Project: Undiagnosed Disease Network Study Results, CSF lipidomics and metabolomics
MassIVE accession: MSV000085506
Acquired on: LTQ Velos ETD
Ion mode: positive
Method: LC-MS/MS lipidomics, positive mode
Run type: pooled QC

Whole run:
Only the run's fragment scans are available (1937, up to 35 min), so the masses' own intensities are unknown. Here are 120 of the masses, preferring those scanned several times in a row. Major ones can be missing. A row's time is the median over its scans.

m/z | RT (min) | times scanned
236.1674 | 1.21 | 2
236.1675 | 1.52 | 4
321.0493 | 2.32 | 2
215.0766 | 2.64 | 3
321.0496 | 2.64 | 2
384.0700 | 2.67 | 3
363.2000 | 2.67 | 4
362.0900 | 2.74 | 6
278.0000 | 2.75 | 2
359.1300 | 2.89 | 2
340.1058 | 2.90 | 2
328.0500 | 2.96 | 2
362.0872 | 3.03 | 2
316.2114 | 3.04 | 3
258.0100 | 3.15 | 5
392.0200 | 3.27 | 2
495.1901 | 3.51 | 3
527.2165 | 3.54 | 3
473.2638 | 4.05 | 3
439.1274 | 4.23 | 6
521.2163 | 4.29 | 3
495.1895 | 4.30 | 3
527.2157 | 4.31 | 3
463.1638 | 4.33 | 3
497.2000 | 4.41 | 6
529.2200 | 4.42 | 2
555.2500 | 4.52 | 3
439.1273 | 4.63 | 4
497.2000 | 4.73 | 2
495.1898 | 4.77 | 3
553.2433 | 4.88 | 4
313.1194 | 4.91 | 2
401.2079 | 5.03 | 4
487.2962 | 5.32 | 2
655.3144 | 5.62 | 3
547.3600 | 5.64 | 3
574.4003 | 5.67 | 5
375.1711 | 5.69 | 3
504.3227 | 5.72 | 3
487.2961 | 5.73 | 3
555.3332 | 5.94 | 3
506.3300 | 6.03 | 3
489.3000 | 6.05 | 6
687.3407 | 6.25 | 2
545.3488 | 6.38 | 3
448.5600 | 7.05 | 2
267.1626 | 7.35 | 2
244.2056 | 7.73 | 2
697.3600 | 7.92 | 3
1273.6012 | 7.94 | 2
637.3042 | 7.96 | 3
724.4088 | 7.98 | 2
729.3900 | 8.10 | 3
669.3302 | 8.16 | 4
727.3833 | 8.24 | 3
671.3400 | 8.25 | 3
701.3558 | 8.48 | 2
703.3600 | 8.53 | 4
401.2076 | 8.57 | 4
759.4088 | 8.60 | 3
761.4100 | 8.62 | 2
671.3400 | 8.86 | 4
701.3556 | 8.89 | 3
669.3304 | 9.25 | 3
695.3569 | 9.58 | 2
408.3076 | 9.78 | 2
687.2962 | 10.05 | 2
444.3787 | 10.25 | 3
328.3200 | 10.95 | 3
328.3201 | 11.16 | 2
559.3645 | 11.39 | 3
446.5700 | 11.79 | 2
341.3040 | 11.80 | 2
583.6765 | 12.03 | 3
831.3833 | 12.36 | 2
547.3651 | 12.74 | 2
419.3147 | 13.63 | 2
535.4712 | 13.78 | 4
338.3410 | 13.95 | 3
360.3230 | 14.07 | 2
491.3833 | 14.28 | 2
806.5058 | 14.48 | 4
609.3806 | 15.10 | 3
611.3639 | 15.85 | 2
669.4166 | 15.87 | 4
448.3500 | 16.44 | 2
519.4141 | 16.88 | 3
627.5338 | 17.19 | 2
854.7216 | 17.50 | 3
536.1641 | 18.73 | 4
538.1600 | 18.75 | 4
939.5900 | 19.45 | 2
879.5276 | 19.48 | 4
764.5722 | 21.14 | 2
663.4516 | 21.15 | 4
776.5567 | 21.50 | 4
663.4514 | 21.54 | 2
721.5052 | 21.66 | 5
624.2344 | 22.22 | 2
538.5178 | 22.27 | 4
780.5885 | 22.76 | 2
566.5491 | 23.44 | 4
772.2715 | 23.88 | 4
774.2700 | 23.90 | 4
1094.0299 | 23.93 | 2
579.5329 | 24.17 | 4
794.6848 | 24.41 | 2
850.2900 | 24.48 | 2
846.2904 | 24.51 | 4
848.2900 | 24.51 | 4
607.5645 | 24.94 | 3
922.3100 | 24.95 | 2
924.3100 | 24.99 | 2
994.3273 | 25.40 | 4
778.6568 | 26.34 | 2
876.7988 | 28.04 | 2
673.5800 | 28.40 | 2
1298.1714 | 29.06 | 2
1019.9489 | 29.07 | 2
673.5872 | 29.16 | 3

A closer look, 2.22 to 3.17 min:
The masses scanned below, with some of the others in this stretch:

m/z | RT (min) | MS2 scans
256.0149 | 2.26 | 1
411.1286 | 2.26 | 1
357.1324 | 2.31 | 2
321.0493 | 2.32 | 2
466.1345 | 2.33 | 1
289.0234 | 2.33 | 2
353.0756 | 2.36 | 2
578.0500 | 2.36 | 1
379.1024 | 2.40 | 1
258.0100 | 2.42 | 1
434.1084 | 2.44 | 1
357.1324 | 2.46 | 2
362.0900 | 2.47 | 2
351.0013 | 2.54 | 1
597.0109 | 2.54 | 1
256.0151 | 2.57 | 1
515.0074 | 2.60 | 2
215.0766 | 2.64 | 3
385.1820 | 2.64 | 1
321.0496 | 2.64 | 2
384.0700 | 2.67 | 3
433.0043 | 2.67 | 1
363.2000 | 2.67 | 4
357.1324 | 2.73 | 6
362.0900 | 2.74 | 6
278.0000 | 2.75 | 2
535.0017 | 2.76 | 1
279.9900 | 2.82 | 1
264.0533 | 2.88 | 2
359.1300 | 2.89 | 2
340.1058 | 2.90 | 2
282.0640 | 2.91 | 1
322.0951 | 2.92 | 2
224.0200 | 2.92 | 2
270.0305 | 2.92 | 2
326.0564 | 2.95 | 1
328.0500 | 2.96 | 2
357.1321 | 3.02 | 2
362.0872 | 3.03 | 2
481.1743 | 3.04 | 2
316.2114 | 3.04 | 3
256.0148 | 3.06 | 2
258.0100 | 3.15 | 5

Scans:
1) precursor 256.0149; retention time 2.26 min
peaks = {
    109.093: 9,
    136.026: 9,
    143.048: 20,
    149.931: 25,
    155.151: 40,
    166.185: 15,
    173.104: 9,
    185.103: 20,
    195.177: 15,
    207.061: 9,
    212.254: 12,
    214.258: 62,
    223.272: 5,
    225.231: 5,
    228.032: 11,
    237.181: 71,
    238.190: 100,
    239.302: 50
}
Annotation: Best ion formula, uncertain: C9H8Cl2N5+. This scan alone may not settle the call. Some main peaks are unassigned, so the spectrum may be mixed.

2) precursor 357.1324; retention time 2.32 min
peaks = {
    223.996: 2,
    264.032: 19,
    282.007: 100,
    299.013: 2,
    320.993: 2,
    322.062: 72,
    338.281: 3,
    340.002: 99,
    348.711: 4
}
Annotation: Composition C12H25N2O8S+; not identified further. This scan alone may not settle the call. Some main peaks are unassigned, so the spectrum may be mixed.

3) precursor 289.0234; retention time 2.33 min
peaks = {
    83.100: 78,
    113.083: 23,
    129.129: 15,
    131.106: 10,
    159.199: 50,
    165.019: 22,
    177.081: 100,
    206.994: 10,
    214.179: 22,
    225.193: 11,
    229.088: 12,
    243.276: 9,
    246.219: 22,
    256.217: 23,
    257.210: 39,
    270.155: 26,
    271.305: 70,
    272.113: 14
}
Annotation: Composition C7H15O8P2+; not identified further. This scan alone may not settle the call. Some main peaks are unassigned, so the spectrum may be mixed.

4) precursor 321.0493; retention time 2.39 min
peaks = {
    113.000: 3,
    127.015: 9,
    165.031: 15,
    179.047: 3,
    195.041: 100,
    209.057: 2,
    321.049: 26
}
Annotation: Candidate ion formulas, none certain: C8H19O9P2+ 0.58; C14H15ClNaO5+ 0.16. If right, neutral C8H18O9P2, [M+H]+. Under C8H19O9P2+: peaks explained: 195.041 C6H12O5P+, 165.031 C5H10O4P+, 127.015 C2H8O4P+.

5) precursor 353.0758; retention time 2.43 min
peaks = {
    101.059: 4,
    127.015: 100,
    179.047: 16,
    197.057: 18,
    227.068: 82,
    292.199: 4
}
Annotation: Likely formula C9H22O10P2 ([M+H]+, ion C9H23O10P2+).
Annotated peaks:
  127.015 C2H8O4P+
  179.047 C6H12O4P+
  197.057 C6H14O5P+
  227.068 C7H16O6P+
Chance of each structure for C9H22O10P2 [M+H]+:
  COP(=O)(OC)OCC(CO)(CO)COP(=O)(OC)OC (in silico) 0.18
  other 0.82

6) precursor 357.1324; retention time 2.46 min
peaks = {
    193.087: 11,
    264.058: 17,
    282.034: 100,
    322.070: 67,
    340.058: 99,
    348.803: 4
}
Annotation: Composition C12H25N2O8S+; not identified further. This scan alone may not settle the call. Some main peaks are unassigned, so the spectrum may be mixed.

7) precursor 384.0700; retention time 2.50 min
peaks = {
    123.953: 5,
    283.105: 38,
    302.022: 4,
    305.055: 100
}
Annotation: Candidate ion formulas, none certain: C16H14F3N3O3P+ 0.15.

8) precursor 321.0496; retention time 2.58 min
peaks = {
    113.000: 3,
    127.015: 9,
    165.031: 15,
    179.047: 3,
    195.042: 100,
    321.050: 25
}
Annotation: Candidate ion formulas, none certain: C8H19O9P2+ 0.30.

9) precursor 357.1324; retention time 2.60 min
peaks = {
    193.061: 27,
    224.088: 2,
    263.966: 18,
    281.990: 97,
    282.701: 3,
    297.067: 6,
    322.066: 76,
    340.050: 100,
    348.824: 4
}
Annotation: Composition C12H25N2O8S+; not identified further. This scan alone may not settle the call. Some main peaks are unassigned, so the spectrum may be mixed.

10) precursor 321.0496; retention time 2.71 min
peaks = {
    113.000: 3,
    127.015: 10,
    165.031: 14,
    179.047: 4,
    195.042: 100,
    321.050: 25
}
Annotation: Candidate ion formulas, none certain: C8H19O9P2+ 0.28.

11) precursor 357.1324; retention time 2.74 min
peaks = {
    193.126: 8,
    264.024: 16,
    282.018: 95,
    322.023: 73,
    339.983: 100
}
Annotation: Composition C12H25N2O8S+; not identified further. This scan alone may not settle the call. Some main peaks are unassigned, so the spectrum may be mixed.

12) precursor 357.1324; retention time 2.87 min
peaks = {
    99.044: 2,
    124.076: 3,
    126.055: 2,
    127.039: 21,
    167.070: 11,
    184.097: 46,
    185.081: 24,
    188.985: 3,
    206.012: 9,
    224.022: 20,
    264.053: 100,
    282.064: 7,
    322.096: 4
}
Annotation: Level 2: topiramate | C12H21NO8S | [M+NH4]+ | CC1(C)OC2COC3(COS(N)(=O)=O)OC(C)(C)OC3C2O1 Stereochemistry is not determined.
Annotated peaks:
  99.044 C5H7O2+
  127.039 C6H7O3+
  167.070 C9H11O3+
  184.097 C9H14NO3+
  185.081 C9H13O4+
  224.022 C6H10NO6S+
  264.053 C9H14NO6S+
  282.064 C9H16NO7S+ (C3H9NO lost)
  322.096 C12H20NO7S+ (H2O + NH3 lost)

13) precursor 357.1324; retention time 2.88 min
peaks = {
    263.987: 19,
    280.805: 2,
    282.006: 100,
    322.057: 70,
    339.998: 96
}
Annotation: Composition C12H25N2O8S+; not identified further. This scan alone may not settle the call. Some main peaks are unassigned, so the spectrum may be mixed.

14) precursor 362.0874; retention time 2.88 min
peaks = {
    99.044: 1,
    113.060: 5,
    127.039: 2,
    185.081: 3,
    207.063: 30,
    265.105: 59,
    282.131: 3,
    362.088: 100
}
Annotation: [M+Na]+, C12H21NO8S, CC1(C)OC2COC3(COS(N)(=O)=O)OC(C)(C)OC3C2O1, topiramate [level 2] No standard was run, so an isomer is possible.
Annotated peaks:
  113.060 C6H9O2+
  185.081 C9H13O4+
  207.063 C9H12NaO4+
  265.105 C12H18NaO5+ (H3NO3S lost)
  282.131 C12H21NNaO5+ (SO3 lost)
  362.088 C12H21NNaO8S+ precursor

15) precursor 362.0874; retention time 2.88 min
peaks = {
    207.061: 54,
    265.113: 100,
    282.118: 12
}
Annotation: Composition C12H21NNaO8S+; not identified further. This scan alone may not settle the call.

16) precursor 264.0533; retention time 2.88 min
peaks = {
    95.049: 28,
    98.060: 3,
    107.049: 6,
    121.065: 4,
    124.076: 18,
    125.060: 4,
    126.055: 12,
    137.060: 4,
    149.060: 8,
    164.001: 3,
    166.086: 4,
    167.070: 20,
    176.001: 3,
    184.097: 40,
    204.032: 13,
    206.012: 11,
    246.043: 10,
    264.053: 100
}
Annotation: Best ion formula, uncertain: C9H14NO6S+. This scan alone may not settle the call.
Annotated peaks:
  95.049 C6H7O+
  98.060 C5H8NO+
  107.049 C7H7O+
  121.065 C8H9O+
  124.076 C7H10NO+
  125.060 C7H9O2+
  126.055 C6H8NO2+
  137.060 C8H9O2+
  164.001 C4H6NO4S+
  166.086 C9H12NO2+ (H2O4S lost)
  167.070 C9H11O3+ (H3NO3S lost)
  176.001 C5H6NO4S+ (C4H8O2 lost)
  184.097 C9H14NO3+ (SO3 lost)
  204.032 C7H10NO4S+ (C2H4O2 lost)
  206.012 C6H8NO5S+ (C3H6O lost)
  246.043 C9H12NO5S+ (H2O lost)
  264.053 C9H14NO6S+ precursor

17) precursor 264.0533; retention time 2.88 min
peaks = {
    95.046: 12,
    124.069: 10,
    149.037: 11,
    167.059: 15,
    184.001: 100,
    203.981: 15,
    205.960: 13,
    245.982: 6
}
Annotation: Best ion formula, uncertain: C9H14NO6S+. This scan alone may not settle the call. Some main peaks are unassigned, so the spectrum may be mixed.

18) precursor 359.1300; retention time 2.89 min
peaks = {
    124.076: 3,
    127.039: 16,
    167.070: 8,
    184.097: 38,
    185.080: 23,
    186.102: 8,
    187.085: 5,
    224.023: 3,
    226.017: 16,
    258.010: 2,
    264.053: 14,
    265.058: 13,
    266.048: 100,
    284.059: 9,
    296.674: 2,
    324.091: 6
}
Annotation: Low-mass fragments fit 167.070 C9H11O3+, 127.039 C6H7O3+.

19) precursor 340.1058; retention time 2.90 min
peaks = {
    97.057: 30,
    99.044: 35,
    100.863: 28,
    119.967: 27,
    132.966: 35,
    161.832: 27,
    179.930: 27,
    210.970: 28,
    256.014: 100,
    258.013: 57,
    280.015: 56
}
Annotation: Composition C12H22NO8S+; not identified further. This ion alone may not settle the call.

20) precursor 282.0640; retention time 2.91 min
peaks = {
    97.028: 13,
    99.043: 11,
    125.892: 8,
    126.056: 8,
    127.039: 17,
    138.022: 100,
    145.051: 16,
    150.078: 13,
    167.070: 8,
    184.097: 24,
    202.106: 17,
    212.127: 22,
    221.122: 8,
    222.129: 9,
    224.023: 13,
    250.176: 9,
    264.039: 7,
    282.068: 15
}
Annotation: Low-mass fragments fit 145.051 C7H5N4+, 127.039 C6H7O3+, 97.028 C5H5O2+.

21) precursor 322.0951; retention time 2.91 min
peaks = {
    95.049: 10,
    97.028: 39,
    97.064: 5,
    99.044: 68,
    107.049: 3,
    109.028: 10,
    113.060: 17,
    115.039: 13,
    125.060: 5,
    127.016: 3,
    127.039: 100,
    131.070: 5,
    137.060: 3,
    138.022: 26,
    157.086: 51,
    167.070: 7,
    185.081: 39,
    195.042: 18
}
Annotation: Candidate ion formulas, none certain: C12H20NO7S+ 0.25. Low-mass fragments fit 167.070 C9H11O3+, 157.086 C8H13O3+, 127.039 C6H7O3+, 125.060 C7H9O2+, 115.039 C5H7O3+, 113.060 C6H9O2+, 109.028 C6H5O2+, 99.044 C5H7O2+, 97.028 C5H5O2+, 95.049 C6H7O+.

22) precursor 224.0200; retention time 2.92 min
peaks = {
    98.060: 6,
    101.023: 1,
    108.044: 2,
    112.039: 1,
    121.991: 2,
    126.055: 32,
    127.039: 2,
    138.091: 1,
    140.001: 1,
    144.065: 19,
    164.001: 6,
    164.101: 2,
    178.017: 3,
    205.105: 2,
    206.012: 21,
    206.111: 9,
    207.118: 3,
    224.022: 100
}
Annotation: Likely formula C6H9NO6S ([M+H]+, ion C6H10NO6S+).
Annotated peaks:
  98.060 C5H8NO+
  101.023 C4H5O3+
  108.044 C6H6NO+
  121.991 C2H4NO3S+
  126.055 C6H8NO2+ (H2O4S lost)
  127.039 C6H7O3+ (H3NO3S lost)
  144.065 C6H10NO3+ (SO3 lost)
  164.001 C4H6NO4S+ (C2H4O2 lost)
  178.017 C5H8NO4S+ (CH2O2 lost)
  206.012 C6H8NO5S+ (H2O lost)
  224.022 C6H10NO6S+ precursor

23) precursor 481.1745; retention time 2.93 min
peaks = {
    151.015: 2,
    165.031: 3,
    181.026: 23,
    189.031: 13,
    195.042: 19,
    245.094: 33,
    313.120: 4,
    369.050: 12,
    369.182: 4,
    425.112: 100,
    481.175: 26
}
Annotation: Candidate ion formulas, none certain: C20H35O9P2+ 0.16. Precursor loses C4H8 to 425.112.

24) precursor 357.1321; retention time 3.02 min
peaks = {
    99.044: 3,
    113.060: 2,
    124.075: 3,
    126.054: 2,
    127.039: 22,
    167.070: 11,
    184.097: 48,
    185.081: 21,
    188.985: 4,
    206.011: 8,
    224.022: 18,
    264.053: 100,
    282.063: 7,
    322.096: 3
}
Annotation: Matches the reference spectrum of topiramate. Formula C12H21NO8S, ion [M+NH4]+, structure CC1(C)OC2COC3(COS(N)(=O)=O)OC(C)(C)OC3C2O1. Regioisomers cannot be ruled out by MS2.
Annotated peaks:
  99.044 C5H7O2+
  127.039 C6H7O3+
  167.070 C9H11O3+
  184.097 C9H14NO3+
  185.081 C9H13O4+
  224.022 C6H10NO6S+
  264.053 C9H14NO6S+
  282.063 C9H16NO7S+ (C3H9NO lost)
  322.096 C12H20NO7S+ (H2O + NH3 lost)

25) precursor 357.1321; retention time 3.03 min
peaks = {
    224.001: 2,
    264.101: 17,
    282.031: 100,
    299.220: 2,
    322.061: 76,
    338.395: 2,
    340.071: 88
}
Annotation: Composition C12H25N2O8S+; not identified further. This scan alone may not settle the call. Some main peaks are unassigned, so the spectrum may be mixed.

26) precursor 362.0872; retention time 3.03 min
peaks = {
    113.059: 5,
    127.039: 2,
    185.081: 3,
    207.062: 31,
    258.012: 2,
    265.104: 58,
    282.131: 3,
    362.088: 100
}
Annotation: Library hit: topiramate; C12H21NO8S; [M+Na]+; CC1(C)OC2COC3(COS(N)(=O)=O)OC(C)(C)OC3C2O1. Stereochemistry is not determined.
Annotated peaks:
  113.059 C6H9O2+
  185.081 C9H13O4+
  207.062 C9H12NaO4+
  265.104 C12H18NaO5+ (H3NO3S lost)
  282.131 C12H21NNaO5+ (SO3 lost)
  362.088 C12H21NNaO8S+ precursor

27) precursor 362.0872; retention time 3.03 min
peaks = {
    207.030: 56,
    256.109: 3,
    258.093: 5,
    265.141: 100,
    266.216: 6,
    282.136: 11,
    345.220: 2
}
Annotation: Composition C12H21NNaO8S+; not identified further. This scan alone may not settle the call. Some main peaks are unassigned, so the spectrum may be mixed.

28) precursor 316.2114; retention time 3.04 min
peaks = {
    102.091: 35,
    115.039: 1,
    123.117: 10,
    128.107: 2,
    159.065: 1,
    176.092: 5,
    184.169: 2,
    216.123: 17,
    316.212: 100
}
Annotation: Tentatively COC(=O)CCC(=O)OCCN1C(C)(C)CC(O)CC1(C)C (C16H29NO5, [M+H]+). Class: Fatty Acyls.
Annotated peaks:
  102.091 C5H12NO+
  123.117 C9H15+
  128.107 C7H14NO+
  176.092 C7H14NO4+
  184.169 C11H22NO+
  216.123 C10H18NO4+
  316.212 C16H30NO5+ precursor
Chance of each structure for C16H29NO5 [M+H]+:
  COC(=O)CCC(=O)OCCN1C(C)(C)CC(O)CC1(C)C 0.62
  C=C(CC(=O)OC)OOCCN1C(C)(C)CC(O)CC1(C)C 0.07
  COC(=O)CCC(=O)OCCN1C(C)(C)CCC(O)C1(C)C 0.05
  other 0.26

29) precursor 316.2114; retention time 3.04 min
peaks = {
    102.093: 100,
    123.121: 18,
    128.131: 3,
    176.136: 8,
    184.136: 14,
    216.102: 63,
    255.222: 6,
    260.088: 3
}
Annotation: Composition C16H30NO5+; not identified further. This scan alone may not settle the call.

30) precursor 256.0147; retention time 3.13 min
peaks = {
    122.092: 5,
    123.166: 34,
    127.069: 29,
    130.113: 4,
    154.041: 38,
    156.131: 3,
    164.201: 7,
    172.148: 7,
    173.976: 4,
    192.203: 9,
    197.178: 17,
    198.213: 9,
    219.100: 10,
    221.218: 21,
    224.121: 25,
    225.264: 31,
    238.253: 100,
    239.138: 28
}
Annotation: Best ion formula, uncertain: C9H8Cl2N5+. This scan alone may not settle the call. Some main peaks are unassigned, so the spectrum may be mixed.

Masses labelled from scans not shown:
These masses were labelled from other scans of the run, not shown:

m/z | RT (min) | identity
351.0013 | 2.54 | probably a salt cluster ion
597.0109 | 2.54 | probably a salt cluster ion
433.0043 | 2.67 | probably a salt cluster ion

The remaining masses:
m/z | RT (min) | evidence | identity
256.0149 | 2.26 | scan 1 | tentatively C9H8Cl2N5+ (the spectrum may be mixed)
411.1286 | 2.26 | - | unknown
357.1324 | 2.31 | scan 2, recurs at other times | probably C12H25N2O8S+ (the spectrum may be mixed) (perhaps background, or a peak's tail)
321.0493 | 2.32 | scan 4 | unknown
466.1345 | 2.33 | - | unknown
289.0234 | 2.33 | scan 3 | probably C7H15O8P2+ (the spectrum may be mixed)
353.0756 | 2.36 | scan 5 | probably C9H22O10P2 [M+H]+
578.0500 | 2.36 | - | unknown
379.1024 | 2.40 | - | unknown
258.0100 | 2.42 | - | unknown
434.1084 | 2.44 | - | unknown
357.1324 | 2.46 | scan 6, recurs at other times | probably C12H25N2O8S+ (the spectrum may be mixed) (perhaps background, or a peak's tail)
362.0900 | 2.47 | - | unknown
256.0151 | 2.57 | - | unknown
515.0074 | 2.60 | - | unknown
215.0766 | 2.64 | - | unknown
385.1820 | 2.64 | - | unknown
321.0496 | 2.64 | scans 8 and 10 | unknown
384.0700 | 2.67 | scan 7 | unknown
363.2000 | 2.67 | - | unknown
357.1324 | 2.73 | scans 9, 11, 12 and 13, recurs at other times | putatively topiramate or an isomer, C12H21NO8S [M+NH4]+ (perhaps background, or a peak's tail)
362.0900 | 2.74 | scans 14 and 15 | putatively topiramate or an isomer, C12H21NO8S [M+Na]+
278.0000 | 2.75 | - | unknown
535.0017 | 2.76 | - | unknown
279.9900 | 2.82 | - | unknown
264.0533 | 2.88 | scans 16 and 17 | tentatively C9H14NO6S+
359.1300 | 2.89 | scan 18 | unknown
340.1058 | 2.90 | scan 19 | probably C12H22NO8S+
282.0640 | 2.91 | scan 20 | unknown
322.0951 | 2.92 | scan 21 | unknown
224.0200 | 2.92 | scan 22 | probably C6H9NO6S [M+H]+
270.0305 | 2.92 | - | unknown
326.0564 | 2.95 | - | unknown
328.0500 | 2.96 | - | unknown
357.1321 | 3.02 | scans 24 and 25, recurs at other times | putatively topiramate or an isomer, C12H21NO8S [M+NH4]+ (perhaps background, or a peak's tail)
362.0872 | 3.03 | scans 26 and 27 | putatively topiramate or an isomer, C12H21NO8S [M+Na]+
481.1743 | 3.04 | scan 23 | unknown
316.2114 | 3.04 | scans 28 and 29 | tentatively COC(=O)CCC(=O)OCCN1C(C)(C)CC(O)CC1(C)C, C16H29NO5 [M+H]+, usually a lab contaminant
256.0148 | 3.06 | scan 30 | tentatively C9H8Cl2N5+ (the spectrum may be mixed)
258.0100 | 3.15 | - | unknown